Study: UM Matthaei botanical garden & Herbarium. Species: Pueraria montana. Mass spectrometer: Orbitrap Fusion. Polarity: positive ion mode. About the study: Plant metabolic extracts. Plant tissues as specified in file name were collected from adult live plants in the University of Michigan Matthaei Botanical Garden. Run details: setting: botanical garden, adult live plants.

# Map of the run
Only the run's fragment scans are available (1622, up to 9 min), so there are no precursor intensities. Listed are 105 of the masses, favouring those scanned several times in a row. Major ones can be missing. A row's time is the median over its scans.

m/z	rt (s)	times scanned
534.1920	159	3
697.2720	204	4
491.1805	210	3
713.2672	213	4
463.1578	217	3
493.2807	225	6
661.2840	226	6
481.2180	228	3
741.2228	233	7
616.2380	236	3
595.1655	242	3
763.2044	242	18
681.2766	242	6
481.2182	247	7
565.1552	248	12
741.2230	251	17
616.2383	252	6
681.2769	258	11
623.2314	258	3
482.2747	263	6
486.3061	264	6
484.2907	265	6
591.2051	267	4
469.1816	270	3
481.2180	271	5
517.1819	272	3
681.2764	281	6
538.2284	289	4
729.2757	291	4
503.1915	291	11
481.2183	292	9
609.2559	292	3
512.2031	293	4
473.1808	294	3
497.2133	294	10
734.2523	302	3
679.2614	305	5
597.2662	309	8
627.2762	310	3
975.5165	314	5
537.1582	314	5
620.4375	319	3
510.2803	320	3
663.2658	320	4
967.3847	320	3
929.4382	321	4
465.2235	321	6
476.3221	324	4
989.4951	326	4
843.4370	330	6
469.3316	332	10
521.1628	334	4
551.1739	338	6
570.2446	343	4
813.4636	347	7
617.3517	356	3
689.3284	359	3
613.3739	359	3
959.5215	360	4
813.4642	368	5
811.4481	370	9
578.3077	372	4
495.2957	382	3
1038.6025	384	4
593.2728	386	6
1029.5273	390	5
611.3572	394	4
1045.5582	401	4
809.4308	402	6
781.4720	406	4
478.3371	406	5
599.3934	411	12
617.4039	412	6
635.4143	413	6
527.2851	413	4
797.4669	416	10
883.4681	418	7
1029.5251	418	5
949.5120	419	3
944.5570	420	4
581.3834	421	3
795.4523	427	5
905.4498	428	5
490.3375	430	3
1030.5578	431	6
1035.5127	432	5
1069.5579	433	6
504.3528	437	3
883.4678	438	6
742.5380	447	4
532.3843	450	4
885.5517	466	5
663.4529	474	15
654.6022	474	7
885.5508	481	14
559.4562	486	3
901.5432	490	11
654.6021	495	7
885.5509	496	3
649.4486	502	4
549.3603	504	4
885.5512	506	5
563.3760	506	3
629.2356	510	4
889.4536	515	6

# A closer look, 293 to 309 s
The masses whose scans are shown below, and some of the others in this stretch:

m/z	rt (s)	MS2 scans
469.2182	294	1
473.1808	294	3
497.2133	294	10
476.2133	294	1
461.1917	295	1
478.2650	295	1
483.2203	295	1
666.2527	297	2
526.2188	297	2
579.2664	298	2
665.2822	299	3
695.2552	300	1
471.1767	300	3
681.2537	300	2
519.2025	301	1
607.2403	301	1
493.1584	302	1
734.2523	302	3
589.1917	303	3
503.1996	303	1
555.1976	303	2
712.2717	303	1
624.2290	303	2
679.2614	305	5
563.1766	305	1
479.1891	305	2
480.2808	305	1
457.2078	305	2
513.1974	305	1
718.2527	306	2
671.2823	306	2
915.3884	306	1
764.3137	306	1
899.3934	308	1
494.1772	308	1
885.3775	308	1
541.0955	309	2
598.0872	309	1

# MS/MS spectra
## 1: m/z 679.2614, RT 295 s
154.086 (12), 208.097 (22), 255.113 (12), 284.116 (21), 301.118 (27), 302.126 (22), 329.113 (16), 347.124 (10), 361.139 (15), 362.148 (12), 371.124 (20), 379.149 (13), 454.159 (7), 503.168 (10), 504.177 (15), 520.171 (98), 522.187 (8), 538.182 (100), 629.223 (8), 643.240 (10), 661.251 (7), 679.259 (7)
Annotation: Tentative composition C33H43O15+. Another ion of the same compound would help confirm this. Some main peaks are unassigned, so the spectrum may be mixed.

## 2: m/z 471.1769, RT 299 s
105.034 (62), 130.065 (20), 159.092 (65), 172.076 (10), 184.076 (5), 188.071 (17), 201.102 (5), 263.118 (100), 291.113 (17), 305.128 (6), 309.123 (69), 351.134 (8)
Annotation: Ion C24H27N2O8+, likely [M+H]+ of C24H26N2O8; structure open. Confidence 0.99.
Candidates for C24H26N2O8 [M+H]+, with the chance of each:
  0.09 O=C(NC(Cc1cn(C2OC(CO)C(O)C(O)C2O)c2ccccc12)C(=O)O)c1ccccc1 (in silico)
  0.03 O=C(NC(Cc1c[nH]c2ccccc12)C(=O)OC1OC(CO)C(O)C(O)C1O)c1ccccc1 (in silico)
  0.88 other
Peak formulas, by exact mass:
  105.034 C7H5O+
  130.065 C9H8N+
  159.092 C10H11N2+
  172.076 C11H10NO+
  184.076 C12H10NO+
  188.071 C11H10NO2+
  201.102 C12H13N2O+
  263.118 C17H15N2O+
  291.113 C18H15N2O2+
  305.128 C19H17N2O2+
  309.123 C18H17N2O3+
  351.134 C20H19N2O4+

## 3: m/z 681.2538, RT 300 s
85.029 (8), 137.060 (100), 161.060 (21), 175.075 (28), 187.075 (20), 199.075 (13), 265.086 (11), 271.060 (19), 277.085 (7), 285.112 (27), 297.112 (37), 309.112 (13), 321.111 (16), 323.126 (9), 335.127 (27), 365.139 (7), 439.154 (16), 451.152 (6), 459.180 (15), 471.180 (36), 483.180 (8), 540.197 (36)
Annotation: Composition C36H41O13+; not identified further. Confidence 0.93.
Peak formulas, by exact mass:
  85.029 C4H5O2+
  137.060 C8H9O2+
  161.060 C10H9O2+
  175.075 C11H11O2+
  187.075 C12H11O2+
  199.075 C13H11O2+
  265.086 C17H13O3+
  271.060 C15H11O5+
  277.085 C18H13O3+
  285.112 C17H17O4+
  297.112 C18H17O4+
  309.112 C19H17O4+
  321.111 C20H17O4+
  335.127 C21H19O4+
  365.139 C22H21O5+
  439.154 C28H23O5+
  459.180 C28H27O6+
  471.180 C29H27O6+
  483.180 C30H27O6+
  540.197 C29H32O10+•

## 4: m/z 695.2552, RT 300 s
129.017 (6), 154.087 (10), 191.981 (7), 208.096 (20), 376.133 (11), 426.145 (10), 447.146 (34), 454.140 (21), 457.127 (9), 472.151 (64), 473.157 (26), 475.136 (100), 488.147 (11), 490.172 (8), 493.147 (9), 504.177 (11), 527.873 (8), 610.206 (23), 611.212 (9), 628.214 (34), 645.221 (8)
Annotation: Composition C33H43O16+; not identified further. A better scan would help confirm this. Some main peaks are unassigned, so the spectrum may be mixed.

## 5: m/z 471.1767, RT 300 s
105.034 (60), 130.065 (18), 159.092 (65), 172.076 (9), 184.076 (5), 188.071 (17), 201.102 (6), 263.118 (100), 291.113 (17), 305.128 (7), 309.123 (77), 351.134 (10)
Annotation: Ion C24H27N2O8+, likely [M+H]+ of C24H26N2O8; structure open. Confidence 0.99.
Candidates for C24H26N2O8 [M+H]+, with the chance of each:
  0.09 O=C(NC(Cc1cn(C2OC(CO)C(O)C(O)C2O)c2ccccc12)C(=O)O)c1ccccc1 (in silico)
  0.03 O=C(NC(Cc1c[nH]c2ccccc12)C(=O)OC1OC(CO)C(O)C(O)C1O)c1ccccc1 (in silico)
  0.88 other
Peak formulas, by exact mass:
  105.034 C7H5O+
  130.065 C9H8N+
  159.092 C10H11N2+
  172.076 C11H10NO+
  184.076 C12H10NO+
  188.071 C11H10NO2+
  201.102 C12H13N2O+
  263.118 C17H15N2O+
  291.113 C18H15N2O2+
  305.128 C19H17N2O2+
  309.123 C18H17N2O3+
  351.134 C20H19N2O4+

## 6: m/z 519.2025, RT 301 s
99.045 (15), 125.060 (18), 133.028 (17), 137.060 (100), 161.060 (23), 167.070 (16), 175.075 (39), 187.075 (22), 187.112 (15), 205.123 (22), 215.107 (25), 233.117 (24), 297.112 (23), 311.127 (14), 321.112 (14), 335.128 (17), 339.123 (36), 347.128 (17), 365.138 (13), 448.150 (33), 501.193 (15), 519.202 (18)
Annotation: Tentative composition C30H31O8+. Confidence 0.60.
Peak formulas, by exact mass:
  99.045 C5H7O2+
  125.060 C7H9O2+
  133.028 C8H5O2+
  137.060 C8H9O2+
  161.060 C10H9O2+
  167.070 C9H11O3+
  175.075 C11H11O2+
  187.075 C12H11O2+
  187.112 C13H15O+
  205.123 C13H17O2+
  215.107 C14H15O2+
  233.117 C14H17O3+
  297.112 C18H17O4+
  311.127 C19H19O4+
  321.112 C20H17O4+
  335.128 C21H19O4+
  339.123 C20H19O5+
  347.128 C22H19O4+
  365.138 C22H21O5+
  448.150 C26H24O7+•
  501.193 C30H29O7+
  519.202 C30H31O8+ precursor

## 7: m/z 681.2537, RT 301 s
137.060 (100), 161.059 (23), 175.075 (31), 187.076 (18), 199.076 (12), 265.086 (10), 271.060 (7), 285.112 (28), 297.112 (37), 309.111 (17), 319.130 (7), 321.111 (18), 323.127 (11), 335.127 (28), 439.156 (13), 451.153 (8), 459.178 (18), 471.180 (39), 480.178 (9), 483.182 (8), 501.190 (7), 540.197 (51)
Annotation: Composition C36H41O13+; not identified further. Confidence 0.93.
Peak formulas, by exact mass:
  137.060 C8H9O2+
  161.059 C10H9O2+
  175.075 C11H11O2+
  187.076 C12H11O2+
  199.076 C13H11O2+
  265.086 C17H13O3+
  271.060 C15H11O5+
  285.112 C17H17O4+
  297.112 C18H17O4+
  321.111 C20H17O4+
  323.127 C20H19O4+
  335.127 C21H19O4+
  459.178 C28H27O6+
  471.180 C29H27O6+
  483.182 C30H27O6+
  501.190 C30H29O7+
  540.197 C29H32O10+•

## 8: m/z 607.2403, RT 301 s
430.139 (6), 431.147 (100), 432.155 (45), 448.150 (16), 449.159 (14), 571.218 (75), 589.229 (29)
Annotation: Losses from the precursor: H2O to 589.229, 2 H2O to 571.218. Formula candidates: C31H35N4O9+ 0.15.

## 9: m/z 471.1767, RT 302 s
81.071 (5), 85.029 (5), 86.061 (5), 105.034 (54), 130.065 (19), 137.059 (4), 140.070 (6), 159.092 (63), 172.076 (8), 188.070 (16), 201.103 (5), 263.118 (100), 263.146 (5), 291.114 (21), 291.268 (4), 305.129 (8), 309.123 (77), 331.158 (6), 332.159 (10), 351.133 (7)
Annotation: Ion C24H27N2O8+, likely [M+H]+ of C24H26N2O8; structure open. Confidence 0.98.
Candidates for C24H26N2O8 [M+H]+, with the chance of each:
  0.09 O=C(NC(Cc1cn(C2OC(CO)C(O)C(O)C2O)c2ccccc12)C(=O)O)c1ccccc1 (in silico)
  0.03 O=C(NC(Cc1c[nH]c2ccccc12)C(=O)OC1OC(CO)C(O)C(O)C1O)c1ccccc1 (in silico)
  0.88 other
Peak formulas, by exact mass:
  81.071 C6H9+
  85.029 C4H5O2+
  86.061 C4H8NO+
  105.034 C7H5O+
  130.065 C9H8N+
  137.059 C8H9O2+
  140.070 C7H10NO2+
  159.092 C10H11N2+
  172.076 C11H10NO+
  188.070 C11H10NO2+
  201.103 C12H13N2O+
  263.118 C17H15N2O+
  291.114 C18H15N2O2+
  305.129 C19H17N2O2+
  309.123 C18H17N2O3+
  351.133 C20H19N2O4+

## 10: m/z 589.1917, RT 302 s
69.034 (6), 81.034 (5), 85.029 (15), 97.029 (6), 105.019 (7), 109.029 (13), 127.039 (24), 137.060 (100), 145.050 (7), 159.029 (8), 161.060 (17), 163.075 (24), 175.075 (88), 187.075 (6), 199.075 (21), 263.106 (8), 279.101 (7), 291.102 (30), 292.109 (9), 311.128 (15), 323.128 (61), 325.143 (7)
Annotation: Composition C29H33O13+; not identified further. Confidence 0.99.
Peak formulas, by exact mass:
  69.034 C4H5O+
  81.034 C5H5O+
  85.029 C4H5O2+
  97.029 C5H5O2+
  105.019 C3H5O4+
  109.029 C6H5O2+
  127.039 C6H7O3+
  137.060 C8H9O2+
  145.050 C6H9O4+
  159.029 C6H7O5+
  161.060 C10H9O2+
  163.075 C10H11O2+
  175.075 C11H11O2+
  187.075 C12H11O2+
  199.075 C13H11O2+
  263.106 C18H15O2+
  279.101 C18H15O3+
  291.102 C19H15O3+
  311.128 C19H19O4+
  323.128 C20H19O4+
  325.143 C20H21O4+

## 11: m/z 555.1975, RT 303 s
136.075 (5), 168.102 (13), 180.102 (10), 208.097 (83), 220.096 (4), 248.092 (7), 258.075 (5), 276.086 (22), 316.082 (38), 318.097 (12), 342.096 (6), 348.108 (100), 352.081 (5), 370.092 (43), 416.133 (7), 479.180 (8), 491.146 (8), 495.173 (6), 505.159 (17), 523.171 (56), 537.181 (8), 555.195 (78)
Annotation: Tentative composition C28H31N2O10+. Another ion of the same compound would help confirm this. Confidence 0.59.
Peak formulas, by exact mass:
  136.075 C8H10NO+
  168.102 C9H14NO2+
  180.102 C10H14NO2+
  208.097 C11H14NO3+
  248.092 C13H14NO4+
  276.086 C14H14NO5+
  316.082 C16H14NO6+
  318.097 C16H16NO6+
  342.096 C18H16NO6+
  348.108 C17H18NO7+
  352.081 C19H14NO6+
  370.092 C19H16NO7+
  416.133 C21H22NO8+
  479.180 C26H27N2O7+
  491.146 C26H23N2O8+
  505.159 C27H25N2O8+
  523.171 C27H27N2O9+
  555.195 C28H31N2O10+ precursor

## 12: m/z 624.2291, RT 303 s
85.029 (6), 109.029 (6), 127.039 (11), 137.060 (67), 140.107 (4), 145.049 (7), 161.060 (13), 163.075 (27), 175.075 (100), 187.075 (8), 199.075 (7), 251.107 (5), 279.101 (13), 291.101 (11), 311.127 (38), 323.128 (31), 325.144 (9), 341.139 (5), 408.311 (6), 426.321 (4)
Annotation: Ion C29H38NO14+, likely [M+NH4]+ of C29H34O14; structure open. Confidence 0.98.
Peak formulas, by exact mass:
  85.029 C4H5O2+
  109.029 C6H5O2+
  127.039 C6H7O3+
  137.060 C8H9O2+
  145.049 C6H9O4+
  161.060 C10H9O2+
  163.075 C10H11O2+
  175.075 C11H11O2+
  187.075 C12H11O2+
  199.075 C13H11O2+
  251.107 C17H15O2+
  279.101 C18H15O3+
  291.101 C19H15O3+
  311.127 C19H19O4+
  323.128 C20H19O4+
  325.144 C20H21O4+
  341.139 C20H21O5+

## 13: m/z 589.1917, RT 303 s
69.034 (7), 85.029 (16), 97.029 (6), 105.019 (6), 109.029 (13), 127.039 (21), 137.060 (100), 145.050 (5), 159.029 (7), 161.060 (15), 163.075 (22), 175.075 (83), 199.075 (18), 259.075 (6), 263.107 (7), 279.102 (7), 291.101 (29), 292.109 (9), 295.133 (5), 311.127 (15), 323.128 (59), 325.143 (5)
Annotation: Comes out with scan 12, and together they fit one molecule, C29H34O14, as [M+NH4]+ there and [M+H-H2O]+ here. That would make the ion C29H33O13+.
Peak formulas, by exact mass:
  69.034 C4H5O+
  85.029 C4H5O2+
  97.029 C5H5O2+
  105.019 C3H5O4+
  109.029 C6H5O2+
  127.039 C6H7O3+
  137.060 C8H9O2+
  145.050 C6H9O4+
  159.029 C6H7O5+
  161.060 C10H9O2+
  163.075 C10H11O2+
  175.075 C11H11O2+
  199.075 C13H11O2+
  259.075 C18H11O2+
  263.107 C18H15O2+
  279.102 C18H15O3+
  291.101 C19H15O3+
  295.133 C19H19O3+
  311.127 C19H19O4+
  323.128 C20H19O4+
  325.143 C20H21O4+

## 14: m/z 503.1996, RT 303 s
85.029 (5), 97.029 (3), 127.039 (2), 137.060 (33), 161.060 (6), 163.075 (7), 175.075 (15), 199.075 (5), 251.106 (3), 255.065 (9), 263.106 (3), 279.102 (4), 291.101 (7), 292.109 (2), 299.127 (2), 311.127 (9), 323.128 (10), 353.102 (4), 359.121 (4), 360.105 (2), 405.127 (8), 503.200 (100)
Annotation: Ion C23H32N2NaO9+, likely [M+Na]+ of C23H32N2O9; structure open. Another ion of the same compound would help confirm this. Confidence 0.91.
Peak formulas, by exact mass:
  85.029 C4H5O2+
  97.029 C5H5O2+
  127.039 C6H7O3+
  137.060 C8H9O2+
  161.060 C10H9O2+
  163.075 C10H11O2+
  175.075 C11H11O2+
  199.075 C13H11O2+
  251.106 C17H15O2+
  255.065 C15H11O4+
  263.106 C18H15O2+
  311.127 C19H19O4+
  323.128 C20H19O4+
  353.102 C20H17O6+
  359.121 C16H20N2NaO6+
  360.105 C16H19NNaO7+
  405.127 C17H22N2NaO8+
  503.200 C23H32N2NaO9+ precursor

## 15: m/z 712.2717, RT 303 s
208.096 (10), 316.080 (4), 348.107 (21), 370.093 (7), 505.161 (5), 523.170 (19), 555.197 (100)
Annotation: Formula candidates: C35H42N3O13+ 0.11.

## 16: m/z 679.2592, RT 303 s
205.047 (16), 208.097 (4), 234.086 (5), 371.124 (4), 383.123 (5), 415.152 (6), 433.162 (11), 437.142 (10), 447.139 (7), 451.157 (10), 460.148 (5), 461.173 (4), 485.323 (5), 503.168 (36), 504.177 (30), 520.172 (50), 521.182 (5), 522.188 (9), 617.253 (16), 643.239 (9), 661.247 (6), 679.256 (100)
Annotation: Losses from the precursor: H2O to 661.247, 2 H2O to 643.239.

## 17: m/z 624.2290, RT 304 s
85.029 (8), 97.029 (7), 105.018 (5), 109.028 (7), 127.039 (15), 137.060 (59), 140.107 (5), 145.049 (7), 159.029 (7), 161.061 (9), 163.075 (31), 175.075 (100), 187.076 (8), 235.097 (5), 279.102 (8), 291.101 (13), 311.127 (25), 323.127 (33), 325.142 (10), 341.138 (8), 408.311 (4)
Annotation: Ion C29H38NO14+, likely [M+NH4]+ of C29H34O14; structure open. Confidence 0.98.
Peak formulas, by exact mass:
  85.029 C4H5O2+
  97.029 C5H5O2+
  105.018 C3H5O4+
  109.028 C6H5O2+
  127.039 C6H7O3+
  137.060 C8H9O2+
  145.049 C6H9O4+
  159.029 C6H7O5+
  161.061 C10H9O2+
  163.075 C10H11O2+
  175.075 C11H11O2+
  187.076 C12H11O2+
  235.097 C13H15O4+
  279.102 C18H15O3+
  291.101 C19H15O3+
  311.127 C19H19O4+
  323.127 C20H19O4+
  341.138 C20H21O5+

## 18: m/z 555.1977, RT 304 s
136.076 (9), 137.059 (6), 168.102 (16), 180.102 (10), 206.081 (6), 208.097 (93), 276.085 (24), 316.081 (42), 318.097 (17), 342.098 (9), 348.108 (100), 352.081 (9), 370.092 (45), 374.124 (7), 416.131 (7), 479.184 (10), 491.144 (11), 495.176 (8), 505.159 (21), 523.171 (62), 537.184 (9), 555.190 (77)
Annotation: Losses from the precursor: CH4O to 523.171. Formula candidates: C28H31N2O10+ 0.64. Top candidate: [M+H]+ of C28H30N2O10. If C28H31N2O10+: fragment formulas: 523.171 C27H27N2O9+, 505.159 C27H25N2O8+, 495.176 C26H27N2O8+, 491.144 C26H23N2O8+, 374.124 C19H20NO7+, 370.092 C19H16NO7+, 352.081 C19H14NO6+, 348.108 C17H18NO7+, 342.098 C18H16NO6+, 318.097 C16H16NO6+, 316.081 C16H14NO6+, 208.097 C11H14NO3+, 206.081 C11H12NO3+, 180.102 C10H14NO2+, 168.102 C9H14NO2+, 137.059 C8H9O2+, 136.076 C8H10NO+.

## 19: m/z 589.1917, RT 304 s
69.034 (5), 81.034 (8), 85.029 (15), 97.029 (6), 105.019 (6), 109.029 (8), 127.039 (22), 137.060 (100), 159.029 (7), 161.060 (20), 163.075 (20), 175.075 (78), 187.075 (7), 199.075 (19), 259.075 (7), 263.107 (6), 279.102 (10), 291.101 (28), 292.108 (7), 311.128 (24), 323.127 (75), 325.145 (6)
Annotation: Elutes with scan 12, and together they fit one molecule, C29H34O14, as [M+NH4]+ there and [M+H-H2O]+ here. The ion is then C29H33O13+.
Peak formulas, by exact mass:
  69.034 C4H5O+
  81.034 C5H5O+
  85.029 C4H5O2+
  97.029 C5H5O2+
  105.019 C3H5O4+
  109.029 C6H5O2+
  127.039 C6H7O3+
  137.060 C8H9O2+
  159.029 C6H7O5+
  161.060 C10H9O2+
  163.075 C10H11O2+
  175.075 C11H11O2+
  187.075 C12H11O2+
  199.075 C13H11O2+
  259.075 C18H11O2+
  263.107 C18H15O2+
  279.102 C18H15O3+
  291.101 C19H15O3+
  311.128 C19H19O4+
  323.127 C20H19O4+
  325.145 C20H21O4+

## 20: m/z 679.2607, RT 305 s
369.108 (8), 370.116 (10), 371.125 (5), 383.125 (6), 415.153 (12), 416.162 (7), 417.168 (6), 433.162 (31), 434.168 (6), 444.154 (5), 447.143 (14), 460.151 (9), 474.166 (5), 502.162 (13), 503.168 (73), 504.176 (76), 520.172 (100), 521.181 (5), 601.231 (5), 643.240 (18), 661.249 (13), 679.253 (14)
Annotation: Losses from the precursor: H2O to 661.249, 2 H2O to 643.240. Formula candidates: C34H39N4O11+ 0.15.

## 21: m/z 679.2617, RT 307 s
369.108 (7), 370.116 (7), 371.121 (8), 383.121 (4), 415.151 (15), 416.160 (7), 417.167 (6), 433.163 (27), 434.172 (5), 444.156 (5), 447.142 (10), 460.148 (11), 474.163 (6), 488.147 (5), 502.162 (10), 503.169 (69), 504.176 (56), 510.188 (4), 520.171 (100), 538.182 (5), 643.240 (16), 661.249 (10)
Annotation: Losses from the precursor: 2 H2O to 643.240. Formula candidates: C34H39N4O11+ 0.10.

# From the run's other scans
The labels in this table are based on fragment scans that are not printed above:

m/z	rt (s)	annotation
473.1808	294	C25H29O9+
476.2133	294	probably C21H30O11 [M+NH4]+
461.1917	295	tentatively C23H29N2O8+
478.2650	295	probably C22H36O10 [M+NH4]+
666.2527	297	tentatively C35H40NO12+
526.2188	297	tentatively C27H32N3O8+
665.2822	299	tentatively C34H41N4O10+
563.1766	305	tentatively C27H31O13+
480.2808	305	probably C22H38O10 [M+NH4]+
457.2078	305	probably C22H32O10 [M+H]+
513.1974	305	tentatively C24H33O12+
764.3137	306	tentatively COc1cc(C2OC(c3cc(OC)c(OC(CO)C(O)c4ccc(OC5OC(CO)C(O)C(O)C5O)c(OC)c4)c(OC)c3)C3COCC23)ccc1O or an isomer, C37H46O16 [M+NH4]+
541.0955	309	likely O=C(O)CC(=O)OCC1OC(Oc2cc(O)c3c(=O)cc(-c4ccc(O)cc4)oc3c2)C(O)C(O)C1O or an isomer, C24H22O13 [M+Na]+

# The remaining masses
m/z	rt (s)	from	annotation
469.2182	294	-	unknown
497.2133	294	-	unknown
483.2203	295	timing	probably [M+Na]+ of the molecule that gives 478.2650 (C22H36O10)
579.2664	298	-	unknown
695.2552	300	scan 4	probably C33H43O16+ (the spectrum may be mixed)
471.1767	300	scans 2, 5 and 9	probably C24H26N2O8 [M+H]+
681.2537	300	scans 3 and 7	C36H41O13+
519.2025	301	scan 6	tentatively C30H31O8+
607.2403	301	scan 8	unknown
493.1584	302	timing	probably [M+Na]+ of the molecule that gives 471.1767 (C24H26N2O8)
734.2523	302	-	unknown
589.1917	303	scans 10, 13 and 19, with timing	probably [M+H-H2O]+ of the molecule that gives 624.2290 (C29H34O14)
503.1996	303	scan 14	probably C23H32N2O9 [M+Na]+
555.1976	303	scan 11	tentatively C28H31N2O10+
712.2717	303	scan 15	unknown
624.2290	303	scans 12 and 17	probably C29H34O14 [M+NH4]+
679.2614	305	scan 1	tentatively C33H43O15+ (the spectrum may be mixed)
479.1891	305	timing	probably [M+Na]+ of the molecule that gives 457.2078 (C22H32O10)
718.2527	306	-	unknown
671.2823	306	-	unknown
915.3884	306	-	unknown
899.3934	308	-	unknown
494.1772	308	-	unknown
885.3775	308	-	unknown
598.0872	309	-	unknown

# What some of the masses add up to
- At 295 s, 2 masses probably come from one molecule, C22H36O10: 478.2650 [M+NH4]+ and 483.2203 [M+Na]+.
- At 300 s, 2 masses probably come from one molecule, C24H26N2O8: 471.1767 [M+H]+ and 493.1584 [M+Na]+.
- At 303 s, 2 masses probably come from one molecule, C29H34O14: 624.2290 [M+NH4]+ and 589.1917 [M+H-H2O]+.
- At 305 s, 2 masses probably come from one molecule, C22H32O10: 457.2078 [M+H]+ and 479.1891 [M+Na]+.